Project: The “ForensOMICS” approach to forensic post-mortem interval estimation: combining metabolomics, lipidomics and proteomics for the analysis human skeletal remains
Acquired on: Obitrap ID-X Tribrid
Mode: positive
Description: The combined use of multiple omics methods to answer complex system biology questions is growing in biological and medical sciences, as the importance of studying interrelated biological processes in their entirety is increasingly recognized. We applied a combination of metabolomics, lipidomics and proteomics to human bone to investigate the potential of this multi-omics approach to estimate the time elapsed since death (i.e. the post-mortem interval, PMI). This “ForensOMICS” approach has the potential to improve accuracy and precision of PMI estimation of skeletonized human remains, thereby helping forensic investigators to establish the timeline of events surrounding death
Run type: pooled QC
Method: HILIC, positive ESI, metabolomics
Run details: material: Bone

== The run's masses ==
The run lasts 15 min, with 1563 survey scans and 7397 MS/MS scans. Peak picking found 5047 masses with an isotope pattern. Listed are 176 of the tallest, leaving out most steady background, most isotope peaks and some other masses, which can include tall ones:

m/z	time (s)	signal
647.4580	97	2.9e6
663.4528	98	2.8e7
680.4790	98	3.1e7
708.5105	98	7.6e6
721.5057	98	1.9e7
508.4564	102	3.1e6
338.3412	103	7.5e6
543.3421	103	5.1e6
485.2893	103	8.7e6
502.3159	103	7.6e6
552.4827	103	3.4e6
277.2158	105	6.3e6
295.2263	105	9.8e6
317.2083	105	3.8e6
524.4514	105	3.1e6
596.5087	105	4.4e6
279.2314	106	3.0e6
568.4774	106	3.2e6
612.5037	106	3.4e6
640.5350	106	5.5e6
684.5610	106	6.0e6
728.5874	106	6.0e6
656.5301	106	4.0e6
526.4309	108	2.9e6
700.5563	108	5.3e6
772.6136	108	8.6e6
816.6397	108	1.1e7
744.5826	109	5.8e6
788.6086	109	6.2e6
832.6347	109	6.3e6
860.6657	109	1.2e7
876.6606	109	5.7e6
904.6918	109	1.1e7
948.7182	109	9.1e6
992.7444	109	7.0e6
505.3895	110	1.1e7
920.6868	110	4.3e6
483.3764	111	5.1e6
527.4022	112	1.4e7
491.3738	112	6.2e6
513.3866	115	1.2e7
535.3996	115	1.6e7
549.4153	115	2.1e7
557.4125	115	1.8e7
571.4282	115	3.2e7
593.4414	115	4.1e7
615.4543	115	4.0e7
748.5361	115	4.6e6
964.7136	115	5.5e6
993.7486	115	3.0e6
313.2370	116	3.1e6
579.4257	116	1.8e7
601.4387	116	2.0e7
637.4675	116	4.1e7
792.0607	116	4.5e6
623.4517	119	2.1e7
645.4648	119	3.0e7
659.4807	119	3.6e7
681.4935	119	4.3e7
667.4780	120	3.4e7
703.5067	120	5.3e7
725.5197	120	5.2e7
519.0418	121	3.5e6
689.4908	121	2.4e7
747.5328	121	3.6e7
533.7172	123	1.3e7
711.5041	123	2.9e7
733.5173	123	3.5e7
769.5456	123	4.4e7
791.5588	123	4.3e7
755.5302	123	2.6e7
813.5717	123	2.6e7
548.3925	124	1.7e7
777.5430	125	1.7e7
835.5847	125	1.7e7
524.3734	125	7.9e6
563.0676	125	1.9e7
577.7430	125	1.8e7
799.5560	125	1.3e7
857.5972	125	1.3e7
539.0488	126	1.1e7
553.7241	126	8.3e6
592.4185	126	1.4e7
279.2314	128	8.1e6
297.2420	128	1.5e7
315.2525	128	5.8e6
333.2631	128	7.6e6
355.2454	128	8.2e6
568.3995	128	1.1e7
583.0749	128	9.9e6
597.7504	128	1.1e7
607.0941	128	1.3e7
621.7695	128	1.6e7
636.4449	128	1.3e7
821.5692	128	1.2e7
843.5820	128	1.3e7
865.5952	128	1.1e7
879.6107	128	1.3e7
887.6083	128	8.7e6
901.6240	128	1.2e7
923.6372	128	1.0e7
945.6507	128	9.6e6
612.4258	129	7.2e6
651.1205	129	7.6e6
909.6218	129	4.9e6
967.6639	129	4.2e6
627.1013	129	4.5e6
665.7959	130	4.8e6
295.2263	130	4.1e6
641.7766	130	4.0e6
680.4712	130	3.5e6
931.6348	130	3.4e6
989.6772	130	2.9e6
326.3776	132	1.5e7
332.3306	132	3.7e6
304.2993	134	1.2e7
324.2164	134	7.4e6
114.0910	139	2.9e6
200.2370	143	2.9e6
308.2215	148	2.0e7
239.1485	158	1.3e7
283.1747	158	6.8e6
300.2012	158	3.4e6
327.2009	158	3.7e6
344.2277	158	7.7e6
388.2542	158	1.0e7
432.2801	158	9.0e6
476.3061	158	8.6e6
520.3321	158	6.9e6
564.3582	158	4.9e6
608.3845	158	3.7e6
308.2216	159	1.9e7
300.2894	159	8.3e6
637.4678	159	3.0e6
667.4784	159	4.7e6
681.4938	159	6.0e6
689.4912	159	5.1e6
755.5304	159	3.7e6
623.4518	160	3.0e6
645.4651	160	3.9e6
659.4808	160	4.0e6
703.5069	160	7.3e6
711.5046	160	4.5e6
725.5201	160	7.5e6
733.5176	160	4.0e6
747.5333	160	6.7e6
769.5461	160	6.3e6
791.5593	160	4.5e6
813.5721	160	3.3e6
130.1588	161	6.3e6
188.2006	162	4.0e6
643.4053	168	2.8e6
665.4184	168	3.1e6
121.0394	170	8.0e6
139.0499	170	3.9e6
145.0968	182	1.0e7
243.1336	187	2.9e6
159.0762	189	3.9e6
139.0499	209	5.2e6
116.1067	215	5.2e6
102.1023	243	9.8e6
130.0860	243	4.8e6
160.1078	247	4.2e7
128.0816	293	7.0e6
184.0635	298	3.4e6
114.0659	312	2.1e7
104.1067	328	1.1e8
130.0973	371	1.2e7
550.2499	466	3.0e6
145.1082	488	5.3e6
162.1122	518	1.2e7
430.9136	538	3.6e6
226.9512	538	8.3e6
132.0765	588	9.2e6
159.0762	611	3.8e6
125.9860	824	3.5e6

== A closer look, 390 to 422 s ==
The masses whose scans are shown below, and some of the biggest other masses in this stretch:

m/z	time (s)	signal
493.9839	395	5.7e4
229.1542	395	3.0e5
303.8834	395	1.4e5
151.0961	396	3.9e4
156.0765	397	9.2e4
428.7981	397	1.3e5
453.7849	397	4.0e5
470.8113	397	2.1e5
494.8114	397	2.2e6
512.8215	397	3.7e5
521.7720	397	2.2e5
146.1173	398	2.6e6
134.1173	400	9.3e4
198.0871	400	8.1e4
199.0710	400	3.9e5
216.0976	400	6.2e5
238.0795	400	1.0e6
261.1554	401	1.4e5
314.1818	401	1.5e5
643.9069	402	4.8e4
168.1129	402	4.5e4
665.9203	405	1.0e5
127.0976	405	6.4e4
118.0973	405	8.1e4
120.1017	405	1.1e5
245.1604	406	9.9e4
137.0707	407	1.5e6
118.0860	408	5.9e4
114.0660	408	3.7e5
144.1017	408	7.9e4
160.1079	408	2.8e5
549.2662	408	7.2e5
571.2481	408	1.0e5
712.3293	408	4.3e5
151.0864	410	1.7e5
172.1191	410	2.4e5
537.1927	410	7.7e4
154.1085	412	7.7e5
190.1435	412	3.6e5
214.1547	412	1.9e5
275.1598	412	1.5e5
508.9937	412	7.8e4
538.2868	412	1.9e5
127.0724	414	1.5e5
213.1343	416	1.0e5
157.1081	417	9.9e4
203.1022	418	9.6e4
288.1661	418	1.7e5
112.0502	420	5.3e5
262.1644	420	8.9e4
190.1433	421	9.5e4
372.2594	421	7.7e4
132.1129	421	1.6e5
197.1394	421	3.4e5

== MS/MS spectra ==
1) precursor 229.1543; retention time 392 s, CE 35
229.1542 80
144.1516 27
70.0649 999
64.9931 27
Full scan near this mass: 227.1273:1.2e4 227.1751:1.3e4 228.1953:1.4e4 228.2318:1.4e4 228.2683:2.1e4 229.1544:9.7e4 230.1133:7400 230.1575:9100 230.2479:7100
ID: The ion is C11H21N2O3+.
Assigned peaks:
- 229.1542: precursor
- 70.0649: C4H8N+ (loss of C7H13NO3)
Possible structures for C11H20N2O3 [M+H]+ (probability):
- Pro-ile, CCC(C)C(NC(=O)C1CCCN1)C(=O)O, p=22%
- other, p=78%

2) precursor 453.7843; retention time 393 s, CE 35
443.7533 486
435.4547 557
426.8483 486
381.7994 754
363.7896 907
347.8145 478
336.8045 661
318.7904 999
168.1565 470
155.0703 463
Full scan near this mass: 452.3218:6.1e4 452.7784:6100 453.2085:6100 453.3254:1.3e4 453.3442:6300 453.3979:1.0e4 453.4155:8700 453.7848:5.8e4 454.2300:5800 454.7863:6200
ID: Reads as inorganic or metal-containing ion.

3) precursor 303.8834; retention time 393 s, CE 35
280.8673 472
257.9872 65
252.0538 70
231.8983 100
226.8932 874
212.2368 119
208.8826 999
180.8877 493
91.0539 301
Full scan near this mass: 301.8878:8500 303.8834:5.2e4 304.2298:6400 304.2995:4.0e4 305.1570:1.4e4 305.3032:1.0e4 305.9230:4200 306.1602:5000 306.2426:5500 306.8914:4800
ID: Reads as inorganic or metal-containing ion.

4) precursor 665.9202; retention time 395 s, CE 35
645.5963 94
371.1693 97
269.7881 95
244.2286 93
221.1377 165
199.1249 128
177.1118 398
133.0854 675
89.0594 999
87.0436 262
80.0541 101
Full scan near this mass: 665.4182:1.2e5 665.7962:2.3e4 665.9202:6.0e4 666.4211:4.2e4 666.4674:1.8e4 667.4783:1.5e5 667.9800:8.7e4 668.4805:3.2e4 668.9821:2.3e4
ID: Not annotated. The spectrum may be mixed.

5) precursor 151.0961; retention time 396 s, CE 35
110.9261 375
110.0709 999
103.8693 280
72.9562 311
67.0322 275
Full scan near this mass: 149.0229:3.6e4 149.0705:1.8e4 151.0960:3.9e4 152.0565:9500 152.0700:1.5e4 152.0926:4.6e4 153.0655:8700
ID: Tentative composition C6H15O4+. Some main peaks are unassigned, so the spectrum may be mixed.

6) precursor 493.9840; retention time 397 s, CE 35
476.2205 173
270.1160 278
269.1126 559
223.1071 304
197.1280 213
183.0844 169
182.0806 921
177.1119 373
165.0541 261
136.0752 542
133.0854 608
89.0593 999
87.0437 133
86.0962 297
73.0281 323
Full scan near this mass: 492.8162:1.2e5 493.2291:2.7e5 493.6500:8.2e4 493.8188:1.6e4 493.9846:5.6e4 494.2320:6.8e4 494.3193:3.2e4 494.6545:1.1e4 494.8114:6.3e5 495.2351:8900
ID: Unassigned. The spectrum may be mixed.

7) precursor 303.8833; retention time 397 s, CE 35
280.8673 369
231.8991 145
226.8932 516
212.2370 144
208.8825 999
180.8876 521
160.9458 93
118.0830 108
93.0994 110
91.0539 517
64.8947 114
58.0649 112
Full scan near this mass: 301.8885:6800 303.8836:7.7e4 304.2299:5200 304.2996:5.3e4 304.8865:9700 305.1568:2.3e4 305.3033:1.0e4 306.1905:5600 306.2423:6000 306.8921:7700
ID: Reads as inorganic or metal-containing ion.

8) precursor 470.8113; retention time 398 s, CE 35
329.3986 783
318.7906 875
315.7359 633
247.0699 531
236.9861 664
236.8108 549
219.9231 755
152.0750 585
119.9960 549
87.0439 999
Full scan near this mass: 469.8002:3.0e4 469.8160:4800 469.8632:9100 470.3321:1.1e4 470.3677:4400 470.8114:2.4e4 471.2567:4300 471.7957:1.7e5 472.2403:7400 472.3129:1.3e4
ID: Reads as inorganic or metal-containing ion. This scan alone may not settle the call.

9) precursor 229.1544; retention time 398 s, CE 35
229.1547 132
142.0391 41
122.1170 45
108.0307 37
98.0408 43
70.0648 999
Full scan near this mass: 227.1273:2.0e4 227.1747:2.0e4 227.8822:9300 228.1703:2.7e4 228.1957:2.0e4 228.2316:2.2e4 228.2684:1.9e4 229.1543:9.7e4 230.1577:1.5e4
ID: Tentative composition C11H21N2O3+. Class: Carboxylic acids and derivatives.
Assigned peaks:
- 229.1547: precursor
- 70.0648: C4H8N+ (loss of C7H13NO3)
Possible structures for C11H20N2O3 [M+H]+ (probability):
- Pro-ile, CCC(C)C(NC(=O)C1CCCN1)C(=O)O, p=28%
- other, p=72%

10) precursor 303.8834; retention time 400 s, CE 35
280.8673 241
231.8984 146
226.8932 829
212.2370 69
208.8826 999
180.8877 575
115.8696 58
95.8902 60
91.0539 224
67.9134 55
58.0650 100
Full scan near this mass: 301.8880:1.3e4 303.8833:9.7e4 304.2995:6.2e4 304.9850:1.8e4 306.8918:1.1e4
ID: Reads as inorganic or metal-containing ion.

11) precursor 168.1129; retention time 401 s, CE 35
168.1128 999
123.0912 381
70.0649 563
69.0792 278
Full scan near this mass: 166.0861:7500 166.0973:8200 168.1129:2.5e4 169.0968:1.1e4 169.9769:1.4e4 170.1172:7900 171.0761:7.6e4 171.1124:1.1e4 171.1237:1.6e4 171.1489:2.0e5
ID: Likely formula C8H13N3O ([M+H]+, ion C8H14N3O+).
Assigned peaks:
- 168.1128: precursor
- 123.0912: C7H11N2+ (loss of CH3NO)
- 70.0649: C4H8N+ (loss of C4H6N2O)
Possible structures for C8H13N3O [M+H]+ (probability):
- 5-methyl-4-pyrrolidin-2-yl-1,2-dihydropyrazol-3-one, Cc1[nH][nH]c(=O)c1C1CCCN1, p=14%
- N-[(E)-3-(1-aminoprop-2-enylideneamino)but-2-enyl]formamide, C=CC(N)=NC(C)=CCNC=O, p=3%
- other, p=83%

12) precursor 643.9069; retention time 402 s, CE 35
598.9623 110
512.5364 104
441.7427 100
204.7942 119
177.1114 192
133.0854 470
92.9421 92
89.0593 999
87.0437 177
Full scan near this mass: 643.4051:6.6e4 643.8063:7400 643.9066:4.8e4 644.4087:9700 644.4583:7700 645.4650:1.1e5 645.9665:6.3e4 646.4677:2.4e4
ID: No annotation. The spectrum may be mixed.

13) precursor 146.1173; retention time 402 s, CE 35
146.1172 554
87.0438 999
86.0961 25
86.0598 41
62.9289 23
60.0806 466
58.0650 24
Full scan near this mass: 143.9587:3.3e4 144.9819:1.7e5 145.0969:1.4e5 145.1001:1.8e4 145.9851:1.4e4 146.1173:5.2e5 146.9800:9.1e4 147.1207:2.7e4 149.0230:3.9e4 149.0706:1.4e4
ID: [M]+ of C7H16NO2; best candidate, uncertain: Deoxycarnitine, C[N+](C)(C)CCCC(=O)O.
Assigned peaks:
- 146.1172: precursor
- 87.0438: C4H7O2+ (loss of C3H9N)
- 86.0598: C4H8NO+ (loss of C3H8O)
- 60.0806: C3H10N+ (loss of C4H6O2)
Possible structures for C7H16NO2 [M]+ (probability):
- Deoxycarnitine, C[N+](C)(C)CCCC(=O)O, p=61%
- Acetylcholine, CC(=O)OCC[N+](C)(C)C, p=10%
- other, p=29%

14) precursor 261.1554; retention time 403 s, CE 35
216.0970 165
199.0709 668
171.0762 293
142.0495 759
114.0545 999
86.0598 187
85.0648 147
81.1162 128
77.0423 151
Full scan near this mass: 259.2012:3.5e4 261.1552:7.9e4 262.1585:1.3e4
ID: Tentative composition C10H21N4O4+. Class: Carboxylic acids and derivatives.
Assigned peaks:
- 216.0970: C8H14N3O4+ (loss of C2H7N)
- 171.0762: C7H11N2O3+ (loss of C3H10N2O)
- 142.0495: C6H8NO3+ (loss of C4H13N3O)
- 114.0545: C5H8NO2+ (loss of C5H13N3O2)
- 86.0598: C4H8NO+ (loss of C6H13N3O3)
- 85.0648: C5H9O+ (loss of C5H12N4O3)

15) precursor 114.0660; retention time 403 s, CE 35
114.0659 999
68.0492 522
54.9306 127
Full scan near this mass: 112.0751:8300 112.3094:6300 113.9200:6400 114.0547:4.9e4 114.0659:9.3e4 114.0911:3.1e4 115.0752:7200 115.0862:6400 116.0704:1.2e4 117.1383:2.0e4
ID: The ion is C4H8N3O+. This scan alone may not settle the call.

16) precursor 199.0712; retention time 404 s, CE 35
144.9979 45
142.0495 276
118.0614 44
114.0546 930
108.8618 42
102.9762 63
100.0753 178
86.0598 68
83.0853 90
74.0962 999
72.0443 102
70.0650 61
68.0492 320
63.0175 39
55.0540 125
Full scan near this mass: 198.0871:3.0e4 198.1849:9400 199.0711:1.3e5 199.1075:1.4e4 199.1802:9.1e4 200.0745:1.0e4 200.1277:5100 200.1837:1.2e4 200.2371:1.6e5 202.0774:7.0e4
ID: The ion is C8H11N2O4+.
Assigned peaks:
- 142.0495: C6H8NO3+ (loss of C2H3NO)
- 114.0546: C5H8NO2+ (loss of C3H3NO2)
- 100.0753: C5H10NO+ (loss of C3HNO3)
- 86.0598: C4H8NO+ (loss of C4H3NO3)
- 83.0853: C6H11+ (loss of C2N2O4)
- 72.0443: C3H6NO+ (loss of C5H5NO3)
- 70.0650: C4H8N+ (loss of C4H3NO4)
- 68.0492: C4H6N+ (loss of C4H5NO4)
- 55.0540: C4H7+ (loss of C4H4N2O4)

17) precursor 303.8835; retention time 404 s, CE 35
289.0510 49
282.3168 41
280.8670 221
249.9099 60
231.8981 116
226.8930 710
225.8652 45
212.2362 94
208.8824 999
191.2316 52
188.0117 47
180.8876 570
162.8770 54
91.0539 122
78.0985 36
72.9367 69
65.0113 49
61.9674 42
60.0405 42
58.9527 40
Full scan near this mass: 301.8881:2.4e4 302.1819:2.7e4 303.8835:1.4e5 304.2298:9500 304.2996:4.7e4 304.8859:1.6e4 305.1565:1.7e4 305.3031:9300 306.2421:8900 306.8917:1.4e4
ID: Reads as inorganic or metal-containing ion.

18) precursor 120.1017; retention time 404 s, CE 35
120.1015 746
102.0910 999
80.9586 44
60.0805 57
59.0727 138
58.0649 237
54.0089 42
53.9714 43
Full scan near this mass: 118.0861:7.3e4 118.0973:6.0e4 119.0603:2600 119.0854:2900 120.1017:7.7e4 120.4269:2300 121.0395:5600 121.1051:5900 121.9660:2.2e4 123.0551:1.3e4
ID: The ion is C5H14NO2+. Class: Organonitrogen compounds.
Assigned peaks:
- 120.1015: precursor
- 102.0910: C5H12NO+ (loss of H2O)
- 60.0805: C3H10N+ (loss of C2H4O2)
- 58.0649: C3H8N+ (loss of C2H6O2)
Possible structures for C5H13NO2 [M+H]+ (probability):
- 1-hydroxy-2-(trimethylazaniumyl)ethanolate, C[N+](C)(C)CC([O-])O, p=47%
- other, p=53%

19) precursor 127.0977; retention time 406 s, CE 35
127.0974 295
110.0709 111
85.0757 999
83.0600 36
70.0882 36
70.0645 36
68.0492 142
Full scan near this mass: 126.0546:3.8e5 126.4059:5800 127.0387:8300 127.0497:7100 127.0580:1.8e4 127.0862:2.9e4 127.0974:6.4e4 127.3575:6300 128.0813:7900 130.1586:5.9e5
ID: Likely formula C5H10N4 ([M+H]+, ion C5H11N4+). Class: Organonitrogen compounds. The spectrum may be mixed.
Assigned peaks:
- 127.0974: precursor
- 110.0709: C5H8N3+ (loss of NH3)
- 85.0757: C4H9N2+ (loss of CH2N2)
- 68.0492: C4H6N+ (loss of CH5N3)
Possible structures for C5H10N4 [M+H]+ (probability):
- 2-(3-cyanopropyl)guanidine, N#CCCCN=C(N)N, p=31%
- 5,6-dihydro-1H-pyridazine-2-carboximidamide, N=C(N)N1C=CCCN1, p=4%
- other, p=65%

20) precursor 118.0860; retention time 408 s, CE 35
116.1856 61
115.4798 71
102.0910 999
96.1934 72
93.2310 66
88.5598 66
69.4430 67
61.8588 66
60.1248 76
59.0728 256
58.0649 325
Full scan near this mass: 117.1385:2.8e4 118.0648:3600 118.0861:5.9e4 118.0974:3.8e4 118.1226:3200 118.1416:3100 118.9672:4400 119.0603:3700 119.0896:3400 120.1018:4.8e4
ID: The ion is C5H12NO2+.

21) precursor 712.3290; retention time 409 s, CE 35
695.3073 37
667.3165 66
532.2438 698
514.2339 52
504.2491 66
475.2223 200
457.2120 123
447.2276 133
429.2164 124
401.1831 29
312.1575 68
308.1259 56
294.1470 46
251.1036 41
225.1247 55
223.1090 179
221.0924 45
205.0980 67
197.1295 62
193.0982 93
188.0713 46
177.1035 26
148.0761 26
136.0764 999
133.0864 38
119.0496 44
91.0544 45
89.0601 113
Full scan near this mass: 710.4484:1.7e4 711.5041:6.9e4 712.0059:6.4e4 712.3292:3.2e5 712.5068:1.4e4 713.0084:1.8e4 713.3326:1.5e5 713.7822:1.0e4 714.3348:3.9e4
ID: Likely formula C34H45N7O10 ([M+H]+, ion C34H46N7O10+).
Assigned peaks:
- 475.2223: C28H31N2O5+
- 457.2120: C28H29N2O4+
- 447.2276: C27H31N2O4+
- 312.1575: C19H22NO3+
- 294.1470: C19H20NO2+
- 251.1036: C13H11N6+
- 223.1090: C14H13N3+•
- 119.0496: C8H7O+
- 91.0544: C7H7+
Possible structures for C34H45N7O10 [M+H]+ (probability):
- CC(C)CC(NC(=O)C1CCC(=O)N1)C(=O)NC(CO)C(=O)NC(Cc1ccc(O)cc1)C(=O)NCC(=O)NC(Cc1ccc(O)cc1)C(N)=O (in silico), p=11%
- CCC(C)C(NC(=O)C1CCC(=O)N1)C(=O)NC(CO)C(=O)NC(Cc1ccc(O)cc1)C(=O)NCC(=O)NC(Cc1ccc(O)cc1)C(N)=O (in silico), p=3%
- other, p=86%

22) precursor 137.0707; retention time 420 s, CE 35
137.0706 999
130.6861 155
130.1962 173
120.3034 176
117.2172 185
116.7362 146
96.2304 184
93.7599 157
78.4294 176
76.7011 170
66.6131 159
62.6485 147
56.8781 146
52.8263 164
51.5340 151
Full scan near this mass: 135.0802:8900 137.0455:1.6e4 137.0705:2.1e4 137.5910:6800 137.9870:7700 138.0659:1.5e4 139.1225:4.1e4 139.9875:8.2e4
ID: The ion is C7H9N2O+. This scan alone may not settle the call. Some main peaks are unassigned, so the spectrum may be mixed. The spectrum may be mixed.

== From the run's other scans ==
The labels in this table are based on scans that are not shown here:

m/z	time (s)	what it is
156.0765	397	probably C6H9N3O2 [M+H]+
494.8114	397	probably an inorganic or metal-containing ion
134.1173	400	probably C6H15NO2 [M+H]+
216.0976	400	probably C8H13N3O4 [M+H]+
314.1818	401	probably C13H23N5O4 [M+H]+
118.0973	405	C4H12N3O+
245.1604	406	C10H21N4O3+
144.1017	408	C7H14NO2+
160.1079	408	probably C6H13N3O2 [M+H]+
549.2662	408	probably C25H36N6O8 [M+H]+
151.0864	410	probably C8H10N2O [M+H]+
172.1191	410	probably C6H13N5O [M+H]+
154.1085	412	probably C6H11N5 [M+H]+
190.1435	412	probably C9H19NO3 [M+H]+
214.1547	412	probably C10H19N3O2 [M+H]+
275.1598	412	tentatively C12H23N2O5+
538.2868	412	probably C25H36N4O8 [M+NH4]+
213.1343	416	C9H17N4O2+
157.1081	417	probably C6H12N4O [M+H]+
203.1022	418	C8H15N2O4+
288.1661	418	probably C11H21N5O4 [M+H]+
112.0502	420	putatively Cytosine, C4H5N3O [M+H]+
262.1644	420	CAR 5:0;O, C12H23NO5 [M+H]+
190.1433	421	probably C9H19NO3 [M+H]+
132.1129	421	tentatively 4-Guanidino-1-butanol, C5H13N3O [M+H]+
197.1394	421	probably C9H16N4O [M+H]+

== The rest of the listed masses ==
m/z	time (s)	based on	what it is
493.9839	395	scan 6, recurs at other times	not assigned (perhaps background, or a peak's tail)
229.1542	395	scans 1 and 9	C11H21N2O3+
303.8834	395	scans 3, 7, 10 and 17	probably an inorganic or metal-containing ion
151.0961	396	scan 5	tentatively C6H15O4+ (the spectrum may be mixed)
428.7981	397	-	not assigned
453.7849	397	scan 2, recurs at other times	probably an inorganic or metal-containing ion (perhaps background, or a peak's tail)
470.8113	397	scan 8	probably an inorganic or metal-containing ion
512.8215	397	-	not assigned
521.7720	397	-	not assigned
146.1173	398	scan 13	tentatively Deoxycarnitine, C7H16NO2 [M]+
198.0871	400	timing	probably [M+H-H2O]+ of the molecule that gives 216.0976 (C8H13N3O4)
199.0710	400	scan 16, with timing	probably [M+H-NH3]+ of the molecule that gives 216.0976 (C8H13N3O4)
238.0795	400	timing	probably [M+Na]+ of the molecule that gives 216.0976 (C8H13N3O4)
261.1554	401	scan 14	tentatively C10H21N4O4+
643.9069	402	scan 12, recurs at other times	not assigned (perhaps background, or a peak's tail)
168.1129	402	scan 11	probably C8H13N3O [M+H]+
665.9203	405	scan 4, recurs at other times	not assigned (perhaps background, or a peak's tail)
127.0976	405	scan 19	probably C5H10N4 [M+H]+ (the spectrum may be mixed)
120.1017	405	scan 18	C5H14NO2+
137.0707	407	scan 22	probably C7H9N2O+ (the spectrum may be mixed)
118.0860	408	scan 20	probably C5H12NO2+
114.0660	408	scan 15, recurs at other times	probably C4H8N3O+ (perhaps background, or a peak's tail)
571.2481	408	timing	probably [M+Na]+ of the molecule that gives 549.2662 (C25H36N6O8)
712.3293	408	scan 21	probably C34H45N7O10 [M+H]+
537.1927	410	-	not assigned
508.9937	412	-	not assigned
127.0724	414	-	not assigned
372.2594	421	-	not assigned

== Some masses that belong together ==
- At 400 s, 4 masses probably come from one molecule, C8H13N3O4: 216.0976 [M+H]+, 238.0795 [M+Na]+, 198.0871 [M+H-H2O]+ and 199.0710 [M+H-NH3]+.
- At 408 s, 2 masses probably come from one molecule, C25H36N6O8: 549.2662 [M+H]+ and 571.2481 [M+Na]+.